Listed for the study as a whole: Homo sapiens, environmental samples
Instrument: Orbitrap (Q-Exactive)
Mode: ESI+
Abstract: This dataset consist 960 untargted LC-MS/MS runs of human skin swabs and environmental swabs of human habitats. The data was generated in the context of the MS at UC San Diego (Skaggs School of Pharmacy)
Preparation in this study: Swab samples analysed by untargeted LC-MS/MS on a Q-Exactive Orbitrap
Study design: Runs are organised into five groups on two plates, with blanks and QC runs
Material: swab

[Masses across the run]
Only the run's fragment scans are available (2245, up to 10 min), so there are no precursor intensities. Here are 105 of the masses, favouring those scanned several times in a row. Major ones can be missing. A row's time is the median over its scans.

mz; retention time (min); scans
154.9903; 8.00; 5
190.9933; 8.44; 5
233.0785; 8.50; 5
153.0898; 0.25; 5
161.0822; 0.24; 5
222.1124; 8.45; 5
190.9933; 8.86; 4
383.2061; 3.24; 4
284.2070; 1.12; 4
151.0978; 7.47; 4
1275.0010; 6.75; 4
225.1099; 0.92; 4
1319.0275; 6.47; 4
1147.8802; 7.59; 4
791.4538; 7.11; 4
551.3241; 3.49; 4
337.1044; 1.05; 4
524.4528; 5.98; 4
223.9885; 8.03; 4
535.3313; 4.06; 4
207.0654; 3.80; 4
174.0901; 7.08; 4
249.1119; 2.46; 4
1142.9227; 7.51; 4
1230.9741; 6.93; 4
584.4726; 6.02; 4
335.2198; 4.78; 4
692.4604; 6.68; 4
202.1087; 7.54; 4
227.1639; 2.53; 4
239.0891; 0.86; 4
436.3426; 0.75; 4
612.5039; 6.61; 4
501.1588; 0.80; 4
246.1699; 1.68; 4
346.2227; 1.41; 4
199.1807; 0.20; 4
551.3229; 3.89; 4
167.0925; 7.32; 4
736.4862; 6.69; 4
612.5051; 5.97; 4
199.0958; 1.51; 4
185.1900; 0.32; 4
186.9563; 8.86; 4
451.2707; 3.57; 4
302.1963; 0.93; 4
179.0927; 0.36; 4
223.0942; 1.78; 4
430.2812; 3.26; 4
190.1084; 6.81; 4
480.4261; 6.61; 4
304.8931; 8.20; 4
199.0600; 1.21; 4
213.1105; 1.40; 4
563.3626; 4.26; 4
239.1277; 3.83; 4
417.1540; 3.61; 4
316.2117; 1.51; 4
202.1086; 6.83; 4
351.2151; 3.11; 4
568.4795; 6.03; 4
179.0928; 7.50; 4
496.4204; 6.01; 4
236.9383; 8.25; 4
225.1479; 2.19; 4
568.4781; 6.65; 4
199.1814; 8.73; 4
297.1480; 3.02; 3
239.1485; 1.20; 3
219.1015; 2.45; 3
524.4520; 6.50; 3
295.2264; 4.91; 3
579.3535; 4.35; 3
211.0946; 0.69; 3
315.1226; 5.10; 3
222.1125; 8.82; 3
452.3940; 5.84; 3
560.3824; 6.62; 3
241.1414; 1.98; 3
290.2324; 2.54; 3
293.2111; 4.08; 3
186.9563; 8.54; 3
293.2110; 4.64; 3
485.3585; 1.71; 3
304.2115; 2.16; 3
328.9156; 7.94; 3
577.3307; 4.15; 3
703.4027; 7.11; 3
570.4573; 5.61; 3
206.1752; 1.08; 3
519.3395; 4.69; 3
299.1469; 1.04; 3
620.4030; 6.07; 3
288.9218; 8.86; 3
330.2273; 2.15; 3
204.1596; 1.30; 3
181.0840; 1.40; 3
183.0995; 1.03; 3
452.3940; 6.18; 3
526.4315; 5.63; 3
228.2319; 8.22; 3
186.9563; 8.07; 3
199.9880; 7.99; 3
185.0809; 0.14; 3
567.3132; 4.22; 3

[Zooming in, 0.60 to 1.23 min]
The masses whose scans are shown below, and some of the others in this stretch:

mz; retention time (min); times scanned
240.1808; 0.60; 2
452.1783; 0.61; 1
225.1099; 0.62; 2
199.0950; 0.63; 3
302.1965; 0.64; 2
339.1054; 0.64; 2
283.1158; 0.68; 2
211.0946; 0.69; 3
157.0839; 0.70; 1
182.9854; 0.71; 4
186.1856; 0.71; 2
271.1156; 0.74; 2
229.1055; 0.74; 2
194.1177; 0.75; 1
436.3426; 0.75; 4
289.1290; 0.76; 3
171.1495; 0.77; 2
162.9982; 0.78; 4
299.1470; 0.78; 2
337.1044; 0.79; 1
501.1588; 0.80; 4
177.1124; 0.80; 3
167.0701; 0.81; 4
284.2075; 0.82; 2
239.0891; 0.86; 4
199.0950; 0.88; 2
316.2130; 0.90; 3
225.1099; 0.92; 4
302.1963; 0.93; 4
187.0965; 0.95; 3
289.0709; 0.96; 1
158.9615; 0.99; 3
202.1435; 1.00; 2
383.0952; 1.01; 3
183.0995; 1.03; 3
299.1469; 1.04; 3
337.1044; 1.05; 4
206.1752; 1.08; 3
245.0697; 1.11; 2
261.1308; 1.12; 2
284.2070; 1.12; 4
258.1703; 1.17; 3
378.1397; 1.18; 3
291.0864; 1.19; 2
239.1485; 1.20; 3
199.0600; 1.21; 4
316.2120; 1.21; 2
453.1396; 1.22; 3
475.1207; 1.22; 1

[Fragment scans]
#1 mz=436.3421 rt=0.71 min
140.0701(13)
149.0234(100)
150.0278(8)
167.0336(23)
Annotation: Ion C26H46NO4+, likely [M+NH4]+ of C26H42O4; structure open. Likely class: Benzene and substituted derivatives.
Peak formulas, by exact mass: 167.0336 C8H7O4+ | 149.0234 C8H5O3+
Structure candidates for C26H42O4 [M+NH4]+, most likely first: Dinonyl phthalate, CCCCCCCCCOC(=O)c1ccccc1C(=O)OCCCCCCCCC, p=0.10 | dinonan-2-yl benzene-1,3-dicarboxylate, CCCCCCCC(C)OC(=O)c1cccc(C(=O)OC(C)CCCCCCC)c1, p=0.03 | Di(2,6-dimethyl-4-heptyl) phthalate, CC(C)CC(CC(C)C)OC(=O)c1ccccc1C(=O)OC(CC(C)C)CC(C)C, p=0.03 | something else, p=0.84

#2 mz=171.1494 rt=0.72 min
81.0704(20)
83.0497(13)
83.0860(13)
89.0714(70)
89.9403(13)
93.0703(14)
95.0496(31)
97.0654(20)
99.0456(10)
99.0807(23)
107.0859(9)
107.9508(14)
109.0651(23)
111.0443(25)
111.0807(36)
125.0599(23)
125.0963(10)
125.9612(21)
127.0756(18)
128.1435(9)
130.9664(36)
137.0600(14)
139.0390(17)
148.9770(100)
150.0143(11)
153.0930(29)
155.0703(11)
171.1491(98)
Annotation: Tentative composition C9H19N2O+. Much of the strong signal is not assigned to this ion.

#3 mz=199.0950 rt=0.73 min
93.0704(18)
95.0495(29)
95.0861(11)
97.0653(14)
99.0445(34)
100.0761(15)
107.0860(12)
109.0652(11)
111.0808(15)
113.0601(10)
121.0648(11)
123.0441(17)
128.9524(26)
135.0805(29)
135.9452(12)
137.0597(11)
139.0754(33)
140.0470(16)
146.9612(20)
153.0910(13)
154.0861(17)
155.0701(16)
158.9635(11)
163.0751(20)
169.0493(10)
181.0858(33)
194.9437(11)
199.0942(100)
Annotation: Neutral losses: H2O to 181.0858, 2 H2O to 163.0751, CH2O2 to 153.0910, C2H4O2 to 139.0754. Low-mass fragments fit 123.0441 C7H7O2+, 121.0648 C8H9O+, 113.0601 C6H9O2+, 111.0808 C7H11O+, 109.0652 C7H9O+, 107.0860 C8H11+, 99.0445 C5H7O2+, 97.0653 C6H9O+, 95.0495 C6H7O+, 93.0704 C7H9+.

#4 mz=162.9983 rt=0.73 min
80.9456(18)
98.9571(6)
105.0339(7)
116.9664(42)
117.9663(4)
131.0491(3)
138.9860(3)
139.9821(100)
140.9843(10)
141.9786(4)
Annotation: Likely inorganic or metal-containing ion.

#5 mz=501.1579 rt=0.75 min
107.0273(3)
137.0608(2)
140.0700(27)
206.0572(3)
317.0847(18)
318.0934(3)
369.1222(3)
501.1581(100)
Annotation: Tentative composition C20H30NaO13+. This scan alone may not settle the call.

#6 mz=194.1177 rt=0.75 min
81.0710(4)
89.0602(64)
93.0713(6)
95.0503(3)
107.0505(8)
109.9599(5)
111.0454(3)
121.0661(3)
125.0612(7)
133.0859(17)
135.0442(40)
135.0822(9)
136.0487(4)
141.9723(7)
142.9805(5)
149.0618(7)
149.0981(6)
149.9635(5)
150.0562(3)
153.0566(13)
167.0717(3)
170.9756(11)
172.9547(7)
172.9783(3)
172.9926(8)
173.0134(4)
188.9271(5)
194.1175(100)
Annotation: Composition C11H16NO2+; not identified further. This scan alone may not settle the call.
Peak formulas, by exact mass: 194.1175 C11H16NO2+ (precursor) | 150.0562 C8H8NO2+ (loss of C3H8) | 135.0442 C8H7O2+ (loss of C3H9N)

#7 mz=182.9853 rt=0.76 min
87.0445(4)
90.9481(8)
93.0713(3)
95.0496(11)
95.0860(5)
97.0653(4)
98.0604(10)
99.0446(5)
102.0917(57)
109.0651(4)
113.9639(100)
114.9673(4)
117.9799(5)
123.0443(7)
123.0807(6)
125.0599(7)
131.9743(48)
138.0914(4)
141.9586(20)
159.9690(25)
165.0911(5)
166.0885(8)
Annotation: Likely iron adduct ion: FeC5H7N2O2+.

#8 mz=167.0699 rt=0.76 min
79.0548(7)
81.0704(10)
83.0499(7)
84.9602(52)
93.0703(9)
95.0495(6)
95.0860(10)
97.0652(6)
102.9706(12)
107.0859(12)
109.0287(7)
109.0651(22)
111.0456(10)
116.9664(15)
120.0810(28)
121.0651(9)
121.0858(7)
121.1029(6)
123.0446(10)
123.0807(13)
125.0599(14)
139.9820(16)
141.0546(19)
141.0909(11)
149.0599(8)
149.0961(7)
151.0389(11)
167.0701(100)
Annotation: Neutral losses: C2H2O to 125.0599, CH2O2 to 121.0651, C2H2O3 to 93.0703, C3H2O3 to 81.0704. Low-mass fragments fit 141.0546 C7H9O3+, 125.0599 C7H9O2+, 123.0446 C7H7O2+, 121.0651 C8H9O+, 109.0651 C7H9O+, 109.0287 C6H5O2+, 107.0859 C8H11+, 97.0652 C6H9O+, 95.0860 C7H11+, 95.0495 C6H7O+, 93.0703 C7H9+, 83.0499 C5H7O+, 81.0704 C6H9+, 79.0548 C6H7+.

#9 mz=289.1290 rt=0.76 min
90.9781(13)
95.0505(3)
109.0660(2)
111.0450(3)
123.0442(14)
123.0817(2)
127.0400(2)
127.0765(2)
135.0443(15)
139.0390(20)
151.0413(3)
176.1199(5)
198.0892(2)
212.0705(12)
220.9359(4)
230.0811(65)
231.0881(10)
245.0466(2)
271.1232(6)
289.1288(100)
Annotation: Ion C14H17N4O3+, likely [M+H]+ of C14H16N4O3; structure open.
Peak formulas, by exact mass: 289.1288 C14H17N4O3+ (precursor) | 231.0881 C11H11N4O2+ (loss of C3H6O) | 230.0811 C13H12NO3+ (loss of CH5N3) | 212.0705 C13H10NO2+ (loss of CH7N3O) | 139.0390 C7H7O3+ | 135.0443 C8H7O2+ | 123.0442 C7H7O2+ | 111.0450 C6H7O2+

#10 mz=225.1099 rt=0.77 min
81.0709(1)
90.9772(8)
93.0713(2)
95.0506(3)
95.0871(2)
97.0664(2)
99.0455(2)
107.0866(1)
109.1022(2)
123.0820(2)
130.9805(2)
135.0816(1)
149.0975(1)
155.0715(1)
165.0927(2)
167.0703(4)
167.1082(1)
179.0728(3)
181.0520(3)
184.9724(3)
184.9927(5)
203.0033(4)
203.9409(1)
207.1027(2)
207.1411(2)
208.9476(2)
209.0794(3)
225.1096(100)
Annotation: Tentative composition C10H18NaO4+. This scan alone may not settle the call.

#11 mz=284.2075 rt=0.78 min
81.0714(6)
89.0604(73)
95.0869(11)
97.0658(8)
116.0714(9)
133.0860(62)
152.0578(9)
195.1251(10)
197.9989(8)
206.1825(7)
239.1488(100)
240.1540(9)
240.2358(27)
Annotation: Tentatively 3,6,9,12,15-Pentaoxaheptadecan-1-ol, CCOCCOCCOCCOCCOCCO (C12H26O6, [M+NH4]+). Likely class: Organooxygen compounds.
Peak formulas, by exact mass: 239.1488 C10H23O6+ (loss of C2H7N) | 133.0860 C6H13O3+ | 97.0658 C6H9O+ | 89.0604 C4H9O2+
Structure candidates for C12H26O6 [M+NH4]+, most likely first: 3,6,9,12,15-Pentaoxaheptadecan-1-ol, CCOCCOCCOCCOCCOCCO, p=0.52 | something else, p=0.48

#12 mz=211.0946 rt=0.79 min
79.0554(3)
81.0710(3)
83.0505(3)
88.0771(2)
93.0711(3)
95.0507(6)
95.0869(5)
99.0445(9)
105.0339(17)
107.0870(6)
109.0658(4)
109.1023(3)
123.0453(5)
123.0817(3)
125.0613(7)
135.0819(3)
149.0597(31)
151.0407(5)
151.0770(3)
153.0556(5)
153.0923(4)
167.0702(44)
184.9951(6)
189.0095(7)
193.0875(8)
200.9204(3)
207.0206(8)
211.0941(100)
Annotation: Tentative composition C9H16NaO4+. This scan alone may not settle the call.

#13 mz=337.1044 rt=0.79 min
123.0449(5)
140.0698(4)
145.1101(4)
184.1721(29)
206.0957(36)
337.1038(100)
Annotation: Composition C18H18NaO5+; not identified further. Another ion of the same compound would help confirm this.

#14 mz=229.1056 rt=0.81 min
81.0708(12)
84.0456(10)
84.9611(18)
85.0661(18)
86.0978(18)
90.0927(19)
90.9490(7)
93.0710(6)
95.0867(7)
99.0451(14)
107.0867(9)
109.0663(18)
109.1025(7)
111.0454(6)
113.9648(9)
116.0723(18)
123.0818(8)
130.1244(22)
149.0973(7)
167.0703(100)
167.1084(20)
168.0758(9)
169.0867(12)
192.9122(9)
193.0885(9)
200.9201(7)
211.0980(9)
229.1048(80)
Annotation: Unknown.

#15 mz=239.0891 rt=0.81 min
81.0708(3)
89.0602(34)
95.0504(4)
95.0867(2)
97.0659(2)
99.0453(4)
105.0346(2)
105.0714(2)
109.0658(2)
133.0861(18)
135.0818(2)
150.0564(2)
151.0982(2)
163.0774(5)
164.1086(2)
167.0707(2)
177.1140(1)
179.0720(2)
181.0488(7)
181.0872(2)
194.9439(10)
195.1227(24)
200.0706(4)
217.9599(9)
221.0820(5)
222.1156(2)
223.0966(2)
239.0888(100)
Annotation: Composition C10H16NaO5+; not identified further. This scan alone may not settle the call.

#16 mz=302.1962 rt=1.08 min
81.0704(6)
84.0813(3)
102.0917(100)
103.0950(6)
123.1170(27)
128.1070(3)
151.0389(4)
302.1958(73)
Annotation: Tentatively CC1(C)CC(OC(=O)CCC(=O)O)CC(C)(C)N1CCO (C15H27NO5, [M+H]+).
Peak formulas, by exact mass: 302.1958 C15H28NO5+ (precursor) | 151.0389 C8H7O3+ | 123.1170 C9H15+ | 102.0917 C5H12NO+ | 81.0704 C6H9+
Structure candidates for C15H27NO5 [M+H]+, most likely first: CC1(C)CC(OC(=O)CCC(=O)O)CC(C)(C)N1CCO, p=0.66 | CC1(C)CC(O)CC(C)(C)N1CCOC(=O)CCC(=O)O, p=0.05 | CCON1C(C)(C)CC(OC(=O)CCC(=O)O)CC1(C)C, p=0.04 | CC(O)N1C(C)(C)CC(OC(=O)CCC(=O)O)CC1(C)C, p=0.03 | something else, p=0.22

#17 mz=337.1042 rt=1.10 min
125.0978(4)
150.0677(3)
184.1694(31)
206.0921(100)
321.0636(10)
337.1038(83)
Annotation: Composition C18H18NaO5+; not identified further. Another ion of the same compound would help confirm this.

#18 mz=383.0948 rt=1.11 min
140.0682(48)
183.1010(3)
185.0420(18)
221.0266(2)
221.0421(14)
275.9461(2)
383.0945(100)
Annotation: Composition C15H20NaO10+; not identified further.

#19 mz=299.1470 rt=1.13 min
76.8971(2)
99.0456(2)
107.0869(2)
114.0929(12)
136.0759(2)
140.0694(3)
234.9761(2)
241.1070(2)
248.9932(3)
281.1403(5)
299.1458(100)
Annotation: Tentative composition C13H24NaO6+. This scan alone may not settle the call.

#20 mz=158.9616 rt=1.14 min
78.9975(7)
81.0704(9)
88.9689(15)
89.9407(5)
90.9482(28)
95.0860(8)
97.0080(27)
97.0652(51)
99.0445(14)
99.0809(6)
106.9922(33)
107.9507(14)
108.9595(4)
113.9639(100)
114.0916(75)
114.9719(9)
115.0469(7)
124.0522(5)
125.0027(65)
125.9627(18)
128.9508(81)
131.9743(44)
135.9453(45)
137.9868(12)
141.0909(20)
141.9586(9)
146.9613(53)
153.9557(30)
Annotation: Likely salt cluster ion.

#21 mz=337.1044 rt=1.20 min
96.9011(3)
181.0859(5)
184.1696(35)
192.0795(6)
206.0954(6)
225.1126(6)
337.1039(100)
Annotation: Composition C18H18NaO5+; not identified further. Another ion of the same compound would help confirm this.

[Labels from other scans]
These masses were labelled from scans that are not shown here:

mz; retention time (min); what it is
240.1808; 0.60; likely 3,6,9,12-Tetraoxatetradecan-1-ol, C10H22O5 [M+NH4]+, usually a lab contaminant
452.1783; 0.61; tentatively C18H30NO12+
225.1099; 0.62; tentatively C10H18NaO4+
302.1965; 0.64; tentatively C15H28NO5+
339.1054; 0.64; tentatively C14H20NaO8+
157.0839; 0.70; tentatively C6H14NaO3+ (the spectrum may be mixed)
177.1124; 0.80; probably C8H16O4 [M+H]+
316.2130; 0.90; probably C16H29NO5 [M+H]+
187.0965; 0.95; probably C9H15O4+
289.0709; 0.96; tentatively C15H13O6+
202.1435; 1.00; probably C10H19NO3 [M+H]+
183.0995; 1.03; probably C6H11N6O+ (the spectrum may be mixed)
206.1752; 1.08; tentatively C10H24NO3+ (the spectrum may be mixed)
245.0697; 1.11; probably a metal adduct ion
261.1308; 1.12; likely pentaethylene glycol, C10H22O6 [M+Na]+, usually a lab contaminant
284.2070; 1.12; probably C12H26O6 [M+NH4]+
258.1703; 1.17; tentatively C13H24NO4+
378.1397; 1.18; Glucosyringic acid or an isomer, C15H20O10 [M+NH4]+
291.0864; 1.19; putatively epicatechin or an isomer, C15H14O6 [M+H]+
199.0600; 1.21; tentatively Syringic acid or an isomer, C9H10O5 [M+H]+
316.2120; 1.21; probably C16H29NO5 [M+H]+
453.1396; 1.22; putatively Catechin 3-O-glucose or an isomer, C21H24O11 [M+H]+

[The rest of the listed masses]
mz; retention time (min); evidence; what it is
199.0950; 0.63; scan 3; no label
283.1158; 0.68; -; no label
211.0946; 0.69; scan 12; tentatively C9H16NaO4+
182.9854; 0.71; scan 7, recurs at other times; probably an iron adduct ion (perhaps background, or a peak's tail)
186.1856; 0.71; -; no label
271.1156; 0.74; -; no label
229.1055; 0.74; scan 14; no label
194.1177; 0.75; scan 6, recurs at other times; probably C11H16NO2+ (perhaps background, or a peak's tail)
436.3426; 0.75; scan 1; probably C26H42O4 [M+NH4]+
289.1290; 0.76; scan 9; probably C14H16N4O3 [M+H]+
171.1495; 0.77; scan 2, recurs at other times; tentatively C9H19N2O+ (the spectrum may be mixed) (perhaps background, or a peak's tail)
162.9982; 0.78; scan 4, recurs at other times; probably an inorganic or metal-containing ion (perhaps background, or a peak's tail)
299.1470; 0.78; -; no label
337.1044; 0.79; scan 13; probably C18H18NaO5+
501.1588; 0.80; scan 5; tentatively C20H30NaO13+
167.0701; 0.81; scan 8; no label
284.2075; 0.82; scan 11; tentatively 3,6,9,12,15-Pentaoxaheptadecan-1-ol, C12H26O6 [M+NH4]+, usually a lab contaminant
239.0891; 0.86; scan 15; probably C10H16NaO5+
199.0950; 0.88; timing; probably [M+Na]+ of the molecule that gives 177.1124 (C8H16O4)
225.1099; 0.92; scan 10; tentatively C10H18NaO4+
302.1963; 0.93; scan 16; tentatively CC1(C)CC(OC(=O)CCC(=O)O)CC(C)(C)N1CCO, C15H27NO5 [M+H]+, usually a lab contaminant
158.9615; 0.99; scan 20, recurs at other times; probably a salt cluster ion (perhaps background, or a peak's tail)
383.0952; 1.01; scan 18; probably C15H20NaO10+
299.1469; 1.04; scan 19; tentatively C13H24NaO6+
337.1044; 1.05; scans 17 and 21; probably C18H18NaO5+
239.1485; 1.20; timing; probably [M+H]+ of the molecule that gives 261.1308 (likely pentaethylene glycol), usually a lab contaminant
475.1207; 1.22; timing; probably [M+Na]+ of the molecule that gives 453.1396 (putatively Catechin 3-O-glucose or an isomer)

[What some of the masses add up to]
- At 0.80 min, 2 masses probably come from one molecule, C8H16O4: 177.1124 [M+H]+ and 199.0950 [M+Na]+.
- At 1.12 min, 2 masses probably come from one molecule, likely pentaethylene glycol (C10H22O6), usually a lab contaminant: 261.1308 [M+Na]+ and 239.1485 [M+H]+.
- At 1.22 min, 2 masses probably come from one molecule, putatively Catechin 3-O-glucose or an isomer (C21H24O11): 453.1396 [M+H]+ and 475.1207 [M+Na]+.